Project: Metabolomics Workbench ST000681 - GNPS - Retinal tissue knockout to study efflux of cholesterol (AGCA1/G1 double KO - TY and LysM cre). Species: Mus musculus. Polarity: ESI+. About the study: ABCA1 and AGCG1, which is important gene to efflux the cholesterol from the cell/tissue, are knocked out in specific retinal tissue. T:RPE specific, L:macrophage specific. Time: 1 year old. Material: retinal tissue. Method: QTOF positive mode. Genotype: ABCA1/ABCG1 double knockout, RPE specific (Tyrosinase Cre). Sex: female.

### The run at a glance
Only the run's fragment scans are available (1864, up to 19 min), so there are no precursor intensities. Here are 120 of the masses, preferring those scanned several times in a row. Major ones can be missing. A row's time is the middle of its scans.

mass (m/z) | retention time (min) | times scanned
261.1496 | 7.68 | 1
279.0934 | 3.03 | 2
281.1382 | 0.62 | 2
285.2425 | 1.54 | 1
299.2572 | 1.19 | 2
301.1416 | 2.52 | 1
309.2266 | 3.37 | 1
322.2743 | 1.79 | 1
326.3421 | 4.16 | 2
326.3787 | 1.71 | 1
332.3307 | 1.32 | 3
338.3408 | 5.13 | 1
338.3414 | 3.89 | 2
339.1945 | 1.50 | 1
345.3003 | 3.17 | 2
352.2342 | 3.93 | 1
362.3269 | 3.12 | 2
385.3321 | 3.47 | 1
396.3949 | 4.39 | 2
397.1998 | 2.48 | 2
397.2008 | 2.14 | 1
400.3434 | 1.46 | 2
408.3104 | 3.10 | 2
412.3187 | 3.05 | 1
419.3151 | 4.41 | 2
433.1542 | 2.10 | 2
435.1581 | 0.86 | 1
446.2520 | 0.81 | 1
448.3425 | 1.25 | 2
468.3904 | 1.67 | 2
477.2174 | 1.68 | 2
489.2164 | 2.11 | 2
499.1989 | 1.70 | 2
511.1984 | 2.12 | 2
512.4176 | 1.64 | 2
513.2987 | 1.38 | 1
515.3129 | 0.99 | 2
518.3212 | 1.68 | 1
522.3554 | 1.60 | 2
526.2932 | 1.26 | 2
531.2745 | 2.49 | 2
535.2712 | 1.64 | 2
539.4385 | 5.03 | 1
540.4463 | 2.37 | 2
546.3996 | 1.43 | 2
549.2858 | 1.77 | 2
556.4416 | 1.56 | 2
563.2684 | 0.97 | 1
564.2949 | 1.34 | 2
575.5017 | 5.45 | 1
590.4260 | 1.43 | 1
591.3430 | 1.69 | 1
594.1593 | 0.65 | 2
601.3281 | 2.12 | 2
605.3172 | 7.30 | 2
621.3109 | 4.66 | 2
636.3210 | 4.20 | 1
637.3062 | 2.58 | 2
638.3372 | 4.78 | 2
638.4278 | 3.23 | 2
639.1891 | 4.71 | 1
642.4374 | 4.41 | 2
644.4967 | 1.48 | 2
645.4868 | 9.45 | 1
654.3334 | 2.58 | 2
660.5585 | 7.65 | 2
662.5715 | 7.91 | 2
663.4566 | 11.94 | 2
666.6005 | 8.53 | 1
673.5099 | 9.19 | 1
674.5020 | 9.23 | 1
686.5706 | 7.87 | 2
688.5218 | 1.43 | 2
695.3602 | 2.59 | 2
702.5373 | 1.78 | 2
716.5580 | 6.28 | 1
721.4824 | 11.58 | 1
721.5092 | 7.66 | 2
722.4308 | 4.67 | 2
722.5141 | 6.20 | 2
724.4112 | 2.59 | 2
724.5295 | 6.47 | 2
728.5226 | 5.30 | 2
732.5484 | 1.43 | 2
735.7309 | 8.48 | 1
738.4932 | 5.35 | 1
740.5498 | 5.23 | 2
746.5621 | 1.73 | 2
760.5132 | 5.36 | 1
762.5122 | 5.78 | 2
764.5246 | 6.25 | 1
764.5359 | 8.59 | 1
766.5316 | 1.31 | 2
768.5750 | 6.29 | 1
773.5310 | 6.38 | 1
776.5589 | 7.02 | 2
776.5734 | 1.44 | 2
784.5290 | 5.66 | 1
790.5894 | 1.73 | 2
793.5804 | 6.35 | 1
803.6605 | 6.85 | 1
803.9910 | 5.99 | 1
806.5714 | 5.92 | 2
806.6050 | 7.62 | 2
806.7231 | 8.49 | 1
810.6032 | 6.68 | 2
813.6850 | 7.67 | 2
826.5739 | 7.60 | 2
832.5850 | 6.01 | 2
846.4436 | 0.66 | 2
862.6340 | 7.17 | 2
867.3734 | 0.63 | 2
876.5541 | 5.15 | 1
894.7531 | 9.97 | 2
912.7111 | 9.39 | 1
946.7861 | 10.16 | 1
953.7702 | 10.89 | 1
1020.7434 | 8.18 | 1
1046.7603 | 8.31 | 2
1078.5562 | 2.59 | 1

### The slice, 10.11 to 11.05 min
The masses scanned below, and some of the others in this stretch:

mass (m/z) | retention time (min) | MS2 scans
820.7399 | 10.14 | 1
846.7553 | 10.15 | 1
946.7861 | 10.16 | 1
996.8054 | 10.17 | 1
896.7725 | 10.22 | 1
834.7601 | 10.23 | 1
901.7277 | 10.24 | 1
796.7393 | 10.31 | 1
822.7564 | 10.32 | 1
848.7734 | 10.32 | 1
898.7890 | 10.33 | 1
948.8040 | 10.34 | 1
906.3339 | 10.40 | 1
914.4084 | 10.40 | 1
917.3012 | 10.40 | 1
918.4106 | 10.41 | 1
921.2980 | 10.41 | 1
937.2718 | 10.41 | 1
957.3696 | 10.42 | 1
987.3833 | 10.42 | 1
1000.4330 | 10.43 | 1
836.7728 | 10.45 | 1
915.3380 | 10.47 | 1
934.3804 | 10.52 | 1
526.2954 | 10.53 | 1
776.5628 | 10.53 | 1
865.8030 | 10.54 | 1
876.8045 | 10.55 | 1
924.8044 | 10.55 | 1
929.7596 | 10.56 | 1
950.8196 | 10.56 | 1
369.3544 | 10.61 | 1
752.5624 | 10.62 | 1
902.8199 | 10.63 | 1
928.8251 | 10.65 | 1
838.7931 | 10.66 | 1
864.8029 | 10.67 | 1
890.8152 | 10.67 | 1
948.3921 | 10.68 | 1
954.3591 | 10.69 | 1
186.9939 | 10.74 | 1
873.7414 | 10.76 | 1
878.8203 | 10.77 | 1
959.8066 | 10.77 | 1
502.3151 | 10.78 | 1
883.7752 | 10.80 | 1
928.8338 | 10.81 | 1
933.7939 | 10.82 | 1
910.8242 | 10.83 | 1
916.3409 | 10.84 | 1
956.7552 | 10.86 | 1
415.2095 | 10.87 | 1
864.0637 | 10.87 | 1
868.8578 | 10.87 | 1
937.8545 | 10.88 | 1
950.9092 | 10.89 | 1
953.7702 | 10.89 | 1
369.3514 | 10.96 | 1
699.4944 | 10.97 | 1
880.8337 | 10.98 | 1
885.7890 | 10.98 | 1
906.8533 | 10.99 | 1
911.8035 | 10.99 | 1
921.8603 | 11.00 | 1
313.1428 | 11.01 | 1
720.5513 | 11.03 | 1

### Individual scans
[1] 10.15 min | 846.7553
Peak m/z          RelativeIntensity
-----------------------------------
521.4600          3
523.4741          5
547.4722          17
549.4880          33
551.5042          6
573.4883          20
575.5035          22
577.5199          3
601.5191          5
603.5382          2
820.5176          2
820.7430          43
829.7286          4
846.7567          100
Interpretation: [M+NH4]+ of TG 50:3, C53H96O6 (rule-based lipid annotation).
Peaks: m/z 846.7567 precursor; m/z 829.7286 C53H97O6+; m/z 601.5191 C39H69O4+; m/z 577.5199 C37H69O4+; m/z 575.5035 C37H67O4+; m/z 573.4883 C37H65O4+; m/z 551.5042 C35H67O4+; m/z 549.4880 C35H65O4+; m/z 547.4722 C35H63O4+; m/z 523.4741 C33H63O4+

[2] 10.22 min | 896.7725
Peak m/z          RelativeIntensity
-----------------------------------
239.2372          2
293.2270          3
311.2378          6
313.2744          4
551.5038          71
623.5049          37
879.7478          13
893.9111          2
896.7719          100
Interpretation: Level 3: TG 54:6 | C57H98O6 | [M+NH4]+.
Peaks: m/z 896.7719 precursor; m/z 623.5049 C41H67O4+; m/z 551.5038 C35H67O4+; m/z 313.2744 C19H37O3+; m/z 311.2378 C22H31O+; m/z 293.2270 C22H29+

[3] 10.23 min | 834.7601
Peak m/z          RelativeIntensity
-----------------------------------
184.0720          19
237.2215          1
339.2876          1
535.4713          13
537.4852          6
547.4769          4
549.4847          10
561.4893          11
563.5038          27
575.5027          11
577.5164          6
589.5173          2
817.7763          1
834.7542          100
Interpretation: Lipid: TG 49:2 (C52H96O6, [M+NH4]+).
Peaks: m/z 834.7542 precursor; m/z 589.5173 C38H69O4+; m/z 577.5164 C37H69O4+; m/z 575.5027 C37H67O4+; m/z 563.5038 C36H67O4+; m/z 561.4893 C36H65O4+; m/z 549.4847 C35H65O4+; m/z 537.4852 C34H65O4+; m/z 535.4713 C34H63O4+

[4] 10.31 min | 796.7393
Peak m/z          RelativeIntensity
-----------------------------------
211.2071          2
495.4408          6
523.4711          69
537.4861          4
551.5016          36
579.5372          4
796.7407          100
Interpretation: [M+NH4]+ of TG 46:0, C49H94O6 (rule-based lipid annotation).
Peaks: m/z 796.7407 precursor; m/z 579.5372 C37H71O4+; m/z 551.5016 C35H67O4+; m/z 537.4861 C34H65O4+; m/z 523.4711 C33H63O4+; m/z 495.4408 C31H59O4+

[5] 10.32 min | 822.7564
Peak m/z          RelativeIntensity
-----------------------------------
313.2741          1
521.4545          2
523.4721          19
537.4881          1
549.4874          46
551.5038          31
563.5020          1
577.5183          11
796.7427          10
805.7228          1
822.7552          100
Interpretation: triacylglycerol; TG 48:1; C51H96O6; [M+NH4]+.
Peaks: m/z 822.7552 precursor; m/z 577.5183 C37H69O4+; m/z 551.5038 C35H67O4+; m/z 549.4874 C35H65O4+; m/z 523.4721 C33H63O4+

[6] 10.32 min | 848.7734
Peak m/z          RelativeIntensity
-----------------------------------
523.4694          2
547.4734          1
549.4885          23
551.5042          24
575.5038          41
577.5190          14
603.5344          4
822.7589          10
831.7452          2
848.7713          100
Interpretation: Lipid: TG 50:2 (C53H98O6, [M+NH4]+).
Peaks: m/z 848.7713 precursor; m/z 603.5344 C39H71O4+; m/z 577.5190 C37H69O4+; m/z 575.5038 C37H67O4+; m/z 551.5042 C35H67O4+; m/z 549.4885 C35H65O4+; m/z 523.4694 C33H63O4+

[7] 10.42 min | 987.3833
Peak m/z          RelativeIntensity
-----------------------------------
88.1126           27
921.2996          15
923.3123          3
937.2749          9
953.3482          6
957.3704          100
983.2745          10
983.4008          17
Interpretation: Precursor loses CH2O to 957.3704. Fragments with one fitting formula: 88.1126 C5H14N+. No formula scored well. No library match.

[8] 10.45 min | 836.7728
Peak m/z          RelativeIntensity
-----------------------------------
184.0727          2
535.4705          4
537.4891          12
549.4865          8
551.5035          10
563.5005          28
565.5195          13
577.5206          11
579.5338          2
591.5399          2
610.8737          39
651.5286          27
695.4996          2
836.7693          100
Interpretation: [M+NH4]+ of TG 49:1, C52H98O6 (rule-based lipid annotation).
Peaks: m/z 836.7693 precursor; m/z 579.5338 C37H71O4+; m/z 577.5206 C37H69O4+; m/z 565.5195 C36H69O4+; m/z 563.5005 C36H67O4+; m/z 551.5035 C35H67O4+; m/z 549.4865 C35H65O4+; m/z 537.4891 C34H65O4+; m/z 535.4705 C34H63O4+

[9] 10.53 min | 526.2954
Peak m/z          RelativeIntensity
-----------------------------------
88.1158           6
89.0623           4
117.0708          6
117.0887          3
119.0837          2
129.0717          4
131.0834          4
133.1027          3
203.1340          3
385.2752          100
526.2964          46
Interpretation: [M+H]+ of LPE 22:6, C27H44NO7P (rule-based lipid annotation).
Peaks: m/z 526.2964 precursor; m/z 385.2752 C25H37O3+

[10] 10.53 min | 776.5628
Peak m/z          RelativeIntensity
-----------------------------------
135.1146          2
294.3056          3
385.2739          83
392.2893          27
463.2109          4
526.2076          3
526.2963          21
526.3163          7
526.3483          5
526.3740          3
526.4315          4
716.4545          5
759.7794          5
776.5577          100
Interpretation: Ion formula C45H79NO7P+; adduct and structure open. Confidence 0.96. Likely class: Glycerophospholipids.
Peaks: m/z 776.5577 precursor; m/z 385.2739 C25H37O3+

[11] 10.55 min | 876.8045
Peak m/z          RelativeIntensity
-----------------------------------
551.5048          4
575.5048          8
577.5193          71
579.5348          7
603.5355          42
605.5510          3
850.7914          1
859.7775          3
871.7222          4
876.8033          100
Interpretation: Lipid: TG 52:2 (C55H102O6, [M+NH4]+).
Peaks: m/z 876.8033 precursor; m/z 859.7775 C55H103O6+; m/z 603.5355 C39H71O4+; m/z 579.5348 C37H71O4+; m/z 577.5193 C37H69O4+; m/z 575.5048 C37H67O4+; m/z 551.5048 C35H67O4+

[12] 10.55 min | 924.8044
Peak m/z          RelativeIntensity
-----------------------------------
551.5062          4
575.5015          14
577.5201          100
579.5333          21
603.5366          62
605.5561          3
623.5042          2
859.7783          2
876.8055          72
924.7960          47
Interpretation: Ion formula C59H106NO6+; adduct and structure open. Confidence 1.00. Likely class: Glycerolipids.
Peaks: m/z 924.7960 precursor; m/z 579.5333 C37H71O4+; m/z 577.5201 C37H69O4+; m/z 575.5015 C37H67O4+

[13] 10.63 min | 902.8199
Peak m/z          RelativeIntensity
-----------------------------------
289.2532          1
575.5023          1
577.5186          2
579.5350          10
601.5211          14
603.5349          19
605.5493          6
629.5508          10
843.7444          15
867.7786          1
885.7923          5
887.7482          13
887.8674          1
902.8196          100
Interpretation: Lipid: TG 54:3 (C57H104O6, [M+NH4]+).
Peaks: m/z 902.8196 precursor; m/z 885.7923 C57H105O6+; m/z 867.7786 C57H103O5+; m/z 843.7444 C54H99O6+; m/z 629.5508 C41H73O4+; m/z 605.5493 C39H73O4+; m/z 603.5349 C39H71O4+; m/z 601.5211 C39H69O4+; m/z 579.5350 C37H71O4+; m/z 577.5186 C37H69O4+; m/z 575.5023 C37H67O4+; m/z 289.2532 C20H33O+

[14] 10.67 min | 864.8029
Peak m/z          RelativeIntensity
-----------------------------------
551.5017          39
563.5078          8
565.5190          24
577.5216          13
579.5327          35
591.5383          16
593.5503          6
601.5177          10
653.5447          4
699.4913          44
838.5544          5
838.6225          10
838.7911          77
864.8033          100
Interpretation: Level 3: TG 51:1 | C54H102O6 | [M+NH4]+.
Peaks: m/z 864.8033 precursor; m/z 593.5503 C38H73O4+; m/z 579.5327 C37H71O4+; m/z 577.5216 C37H69O4+; m/z 565.5190 C36H69O4+; m/z 551.5017 C35H67O4+

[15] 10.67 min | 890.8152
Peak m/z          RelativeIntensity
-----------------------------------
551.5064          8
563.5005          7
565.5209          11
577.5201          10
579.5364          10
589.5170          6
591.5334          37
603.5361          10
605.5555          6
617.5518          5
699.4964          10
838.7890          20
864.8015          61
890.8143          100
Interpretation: Ion formula C56H108NO6+; adduct and structure open. Confidence 0.90. Likely class: Glycerolipids.
Peaks: m/z 890.8143 precursor; m/z 864.8015 C54H106NO6+; m/z 838.7890 C52H104NO6+; m/z 617.5518 C40H73O4+; m/z 603.5361 C39H71O4+; m/z 591.5334 C38H71O4+; m/z 589.5170 C38H69O4+; m/z 579.5364 C37H71O4+; m/z 577.5201 C37H69O4+; m/z 565.5209 C36H69O4+; m/z 563.5005 C36H67O4+

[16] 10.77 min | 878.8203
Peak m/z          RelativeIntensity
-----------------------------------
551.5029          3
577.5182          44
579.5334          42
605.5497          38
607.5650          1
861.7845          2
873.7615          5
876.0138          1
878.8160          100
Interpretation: triacylglycerol; TG 52:1; C55H104O6; [M+NH4]+.
Peaks: m/z 878.8160 precursor; m/z 605.5497 C39H73O4+; m/z 579.5334 C37H71O4+; m/z 577.5182 C37H69O4+; m/z 551.5029 C35H67O4+

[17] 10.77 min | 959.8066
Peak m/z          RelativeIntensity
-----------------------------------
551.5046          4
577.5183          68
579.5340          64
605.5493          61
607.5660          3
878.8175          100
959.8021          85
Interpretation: Ion formula probably C61H108NaO6+. Confidence 0.63.

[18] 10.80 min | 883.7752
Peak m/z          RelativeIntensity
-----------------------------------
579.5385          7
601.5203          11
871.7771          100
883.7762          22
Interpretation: Comes out with scan 16, and the two masses fit one molecule, C55H104O6, as [M+NH4]+ there and [M+Na]+ here. So this ion is probably C55H104NaO6+.

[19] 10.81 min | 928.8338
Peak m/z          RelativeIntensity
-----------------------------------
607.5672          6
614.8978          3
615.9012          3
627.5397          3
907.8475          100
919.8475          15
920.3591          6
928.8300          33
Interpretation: Ion formula probably C59H110NO6+. Much of the strong signal is not assigned to this ion.

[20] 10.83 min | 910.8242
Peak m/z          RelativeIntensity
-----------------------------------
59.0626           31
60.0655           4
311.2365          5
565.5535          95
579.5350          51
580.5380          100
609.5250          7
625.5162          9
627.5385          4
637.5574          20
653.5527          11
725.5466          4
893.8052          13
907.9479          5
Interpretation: Ion formula C59H108NO5+; adduct and structure open. Confidence 0.99. Likely class: Glycerolipids.
Peaks: m/z 653.5527 C43H73O4+; m/z 637.5574 C43H73O3+; m/z 625.5162 C41H69O4+; m/z 609.5250 C41H69O3+; m/z 579.5350 C37H71O4+; m/z 565.5535 C37H73O3+; m/z 311.2365 C22H31O+

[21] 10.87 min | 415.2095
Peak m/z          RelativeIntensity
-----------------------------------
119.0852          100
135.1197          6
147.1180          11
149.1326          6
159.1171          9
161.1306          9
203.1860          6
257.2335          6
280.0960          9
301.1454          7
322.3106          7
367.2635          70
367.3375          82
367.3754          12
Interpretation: Ion formula probably C22H32NaO6+. Much of the strong signal is not assigned to this ion.

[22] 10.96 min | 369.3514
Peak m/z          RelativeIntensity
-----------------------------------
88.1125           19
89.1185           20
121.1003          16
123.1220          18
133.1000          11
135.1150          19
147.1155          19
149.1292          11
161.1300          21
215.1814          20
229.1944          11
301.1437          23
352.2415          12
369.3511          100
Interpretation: Ion formula C27H45+; adduct and structure open.

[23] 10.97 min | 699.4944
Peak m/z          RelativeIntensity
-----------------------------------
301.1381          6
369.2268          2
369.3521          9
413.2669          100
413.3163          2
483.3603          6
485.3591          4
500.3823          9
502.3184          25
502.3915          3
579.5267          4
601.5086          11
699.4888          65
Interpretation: A weak lead: PA 34:0, C37H73O8P, [M+Na]+. This ion alone may not settle the call. Confidence 0.53.
Peaks: m/z 699.4888 precursor; m/z 483.3603 C28H52O4P+; m/z 413.2669 C19H42O7P+; m/z 369.3521 C27H45+

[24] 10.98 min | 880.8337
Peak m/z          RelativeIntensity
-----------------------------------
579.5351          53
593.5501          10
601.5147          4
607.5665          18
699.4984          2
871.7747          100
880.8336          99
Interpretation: triacylglycerol; TG 52:0; C55H106O6; [M+NH4]+.
Peaks: m/z 880.8336 precursor; m/z 607.5665 C39H75O4+; m/z 593.5501 C38H73O4+; m/z 579.5351 C37H71O4+

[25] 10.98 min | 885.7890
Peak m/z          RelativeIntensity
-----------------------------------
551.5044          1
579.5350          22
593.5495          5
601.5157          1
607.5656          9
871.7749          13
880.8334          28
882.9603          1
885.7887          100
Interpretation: Elutes with scan 24, and the two masses fit one molecule, C55H106O6, as [M+NH4]+ there and [M+Na]+ here. That would make the ion C55H106NaO6+.
Peaks: m/z 885.7887 precursor; m/z 871.7749 C54H104NaO6+; m/z 601.5157 C37H70NaO4+; m/z 579.5350 C37H71O4+

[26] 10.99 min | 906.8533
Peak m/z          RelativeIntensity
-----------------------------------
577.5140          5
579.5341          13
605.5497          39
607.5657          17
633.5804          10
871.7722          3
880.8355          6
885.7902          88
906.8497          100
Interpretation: Level 3: TG 54:1 | C57H108O6 | [M+NH4]+.
Peaks: m/z 906.8497 precursor; m/z 880.8355 C55H110NO6+; m/z 633.5804 C41H77O4+; m/z 607.5657 C39H75O4+; m/z 605.5497 C39H73O4+; m/z 579.5341 C37H71O4+

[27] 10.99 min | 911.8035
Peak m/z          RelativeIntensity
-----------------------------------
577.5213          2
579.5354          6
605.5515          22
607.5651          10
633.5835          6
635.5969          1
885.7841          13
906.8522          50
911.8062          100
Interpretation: Ion formula C57H108NaO6+; adduct and structure open. Confidence 0.98. Likely class: Glycerolipids. This ion alone may not settle the call.
Peaks: m/z 911.8062 precursor; m/z 885.7841 C55H106NaO6+; m/z 633.5835 C41H77O4+; m/z 605.5515 C39H73O4+; m/z 579.5354 C37H71O4+; m/z 577.5213 C37H69O4+

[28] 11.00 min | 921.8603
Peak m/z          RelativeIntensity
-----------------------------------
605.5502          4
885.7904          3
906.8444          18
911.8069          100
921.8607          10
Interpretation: Ion formula C57H113N2O6+; adduct and structure open. This ion alone may not settle the call. Much of the strong signal is not assigned to this ion.

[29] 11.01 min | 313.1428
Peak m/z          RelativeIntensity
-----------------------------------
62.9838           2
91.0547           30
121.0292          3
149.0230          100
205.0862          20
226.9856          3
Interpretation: Likely Benzyl butyl phthalate, CCCCOC(=O)c1ccccc1C(=O)OCc1ccccc1 or a close isomer (C19H20O4, [M+H]+). Confidence 0.80. Likely class: Benzene and substituted derivatives.
Peaks: m/z 205.0862 C12H13O3+; m/z 149.0230 C8H5O3+; m/z 91.0547 C7H7+
Ranked candidates for C19H20O4 [M+H]+: Benzyl butyl phthalate, CCCCOC(=O)c1ccccc1C(=O)OCc1ccccc1 0.44; not listed 0.56

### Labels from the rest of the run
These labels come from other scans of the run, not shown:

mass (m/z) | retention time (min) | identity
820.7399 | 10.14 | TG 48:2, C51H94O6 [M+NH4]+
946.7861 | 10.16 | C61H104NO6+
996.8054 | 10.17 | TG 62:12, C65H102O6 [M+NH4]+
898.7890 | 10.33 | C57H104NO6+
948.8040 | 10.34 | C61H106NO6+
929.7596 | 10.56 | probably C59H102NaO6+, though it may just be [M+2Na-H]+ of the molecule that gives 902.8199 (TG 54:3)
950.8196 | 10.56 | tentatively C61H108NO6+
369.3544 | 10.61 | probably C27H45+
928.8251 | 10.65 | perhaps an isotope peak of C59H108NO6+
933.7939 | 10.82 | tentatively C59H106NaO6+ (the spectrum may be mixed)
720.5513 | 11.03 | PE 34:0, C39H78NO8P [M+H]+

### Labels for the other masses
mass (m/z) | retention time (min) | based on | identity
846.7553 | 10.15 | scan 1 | TG 50:3, C53H96O6 [M+NH4]+
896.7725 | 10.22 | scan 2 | TG 54:6, C57H98O6 [M+NH4]+
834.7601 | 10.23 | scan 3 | TG 49:2, C52H96O6 [M+NH4]+
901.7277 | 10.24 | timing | probably [M+Na]+ of the molecule that gives 896.7725 (TG 54:6)
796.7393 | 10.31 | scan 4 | TG 46:0, C49H94O6 [M+NH4]+
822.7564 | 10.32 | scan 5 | TG 48:1, C51H96O6 [M+NH4]+
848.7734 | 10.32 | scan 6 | TG 50:2, C53H98O6 [M+NH4]+
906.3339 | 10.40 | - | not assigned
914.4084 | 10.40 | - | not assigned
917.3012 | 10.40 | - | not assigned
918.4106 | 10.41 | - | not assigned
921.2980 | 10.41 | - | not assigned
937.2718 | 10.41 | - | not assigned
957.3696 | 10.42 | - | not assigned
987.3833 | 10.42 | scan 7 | not assigned
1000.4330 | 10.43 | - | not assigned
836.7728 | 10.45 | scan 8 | TG 49:1, C52H98O6 [M+NH4]+
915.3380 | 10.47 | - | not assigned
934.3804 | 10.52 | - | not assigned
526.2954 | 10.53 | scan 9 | LPE 22:6, C27H44NO7P [M+H]+
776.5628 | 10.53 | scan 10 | C45H79NO7P+
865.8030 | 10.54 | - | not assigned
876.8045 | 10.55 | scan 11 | TG 52:2, C55H102O6 [M+NH4]+
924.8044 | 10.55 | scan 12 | C59H106NO6+
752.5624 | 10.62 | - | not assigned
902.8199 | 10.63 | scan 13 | TG 54:3, C57H104O6 [M+NH4]+
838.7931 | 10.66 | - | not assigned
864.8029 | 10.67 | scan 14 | TG 51:1, C54H102O6 [M+NH4]+
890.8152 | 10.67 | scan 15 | C56H108NO6+
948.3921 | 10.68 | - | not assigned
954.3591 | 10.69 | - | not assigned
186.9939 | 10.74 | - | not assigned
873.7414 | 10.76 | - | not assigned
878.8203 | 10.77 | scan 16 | TG 52:1, C55H104O6 [M+NH4]+
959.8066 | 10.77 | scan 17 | tentatively C61H108NaO6+
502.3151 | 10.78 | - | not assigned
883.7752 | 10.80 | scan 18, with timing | probably [M+Na]+ of the molecule that gives 878.8203 (TG 52:1)
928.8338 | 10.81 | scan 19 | tentatively C59H110NO6+ (the spectrum may be mixed)
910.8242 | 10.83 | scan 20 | C59H108NO5+
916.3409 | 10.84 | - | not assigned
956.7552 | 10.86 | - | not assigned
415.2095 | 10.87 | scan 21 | tentatively C22H32NaO6+ (the spectrum may be mixed)
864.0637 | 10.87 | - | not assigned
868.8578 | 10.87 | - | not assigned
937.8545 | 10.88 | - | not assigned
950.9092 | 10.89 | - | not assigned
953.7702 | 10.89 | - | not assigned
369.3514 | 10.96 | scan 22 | probably C27H45+
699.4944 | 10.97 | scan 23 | tentatively PA 34:0, C37H73O8P [M+Na]+
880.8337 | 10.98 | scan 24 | TG 52:0, C55H106O6 [M+NH4]+
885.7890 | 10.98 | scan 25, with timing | probably [M+Na]+ of the molecule that gives 880.8337 (TG 52:0)
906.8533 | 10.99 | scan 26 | TG 54:1, C57H108O6 [M+NH4]+
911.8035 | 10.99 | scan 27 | probably C57H108NaO6+
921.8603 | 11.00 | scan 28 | probably C57H113N2O6+ (the spectrum may be mixed)
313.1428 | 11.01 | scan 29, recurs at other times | likely Benzyl butyl phthalate or an isomer, C19H20O4 [M+H]+, usually a lab contaminant (perhaps background, or a peak's tail)

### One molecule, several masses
- At 10.22 min, 2 masses probably come from one molecule, TG 54:6 (C57H98O6): 896.7725 [M+NH4]+ and 901.7277 [M+Na]+.
- At 10.77 min, 2 masses probably come from one molecule, TG 52:1 (C55H104O6): 878.8203 [M+NH4]+ and 883.7752 [M+Na]+.
- At 10.98 min, 2 masses probably come from one molecule, TG 52:0 (C55H106O6): 880.8337 [M+NH4]+ and 885.7890 [M+Na]+.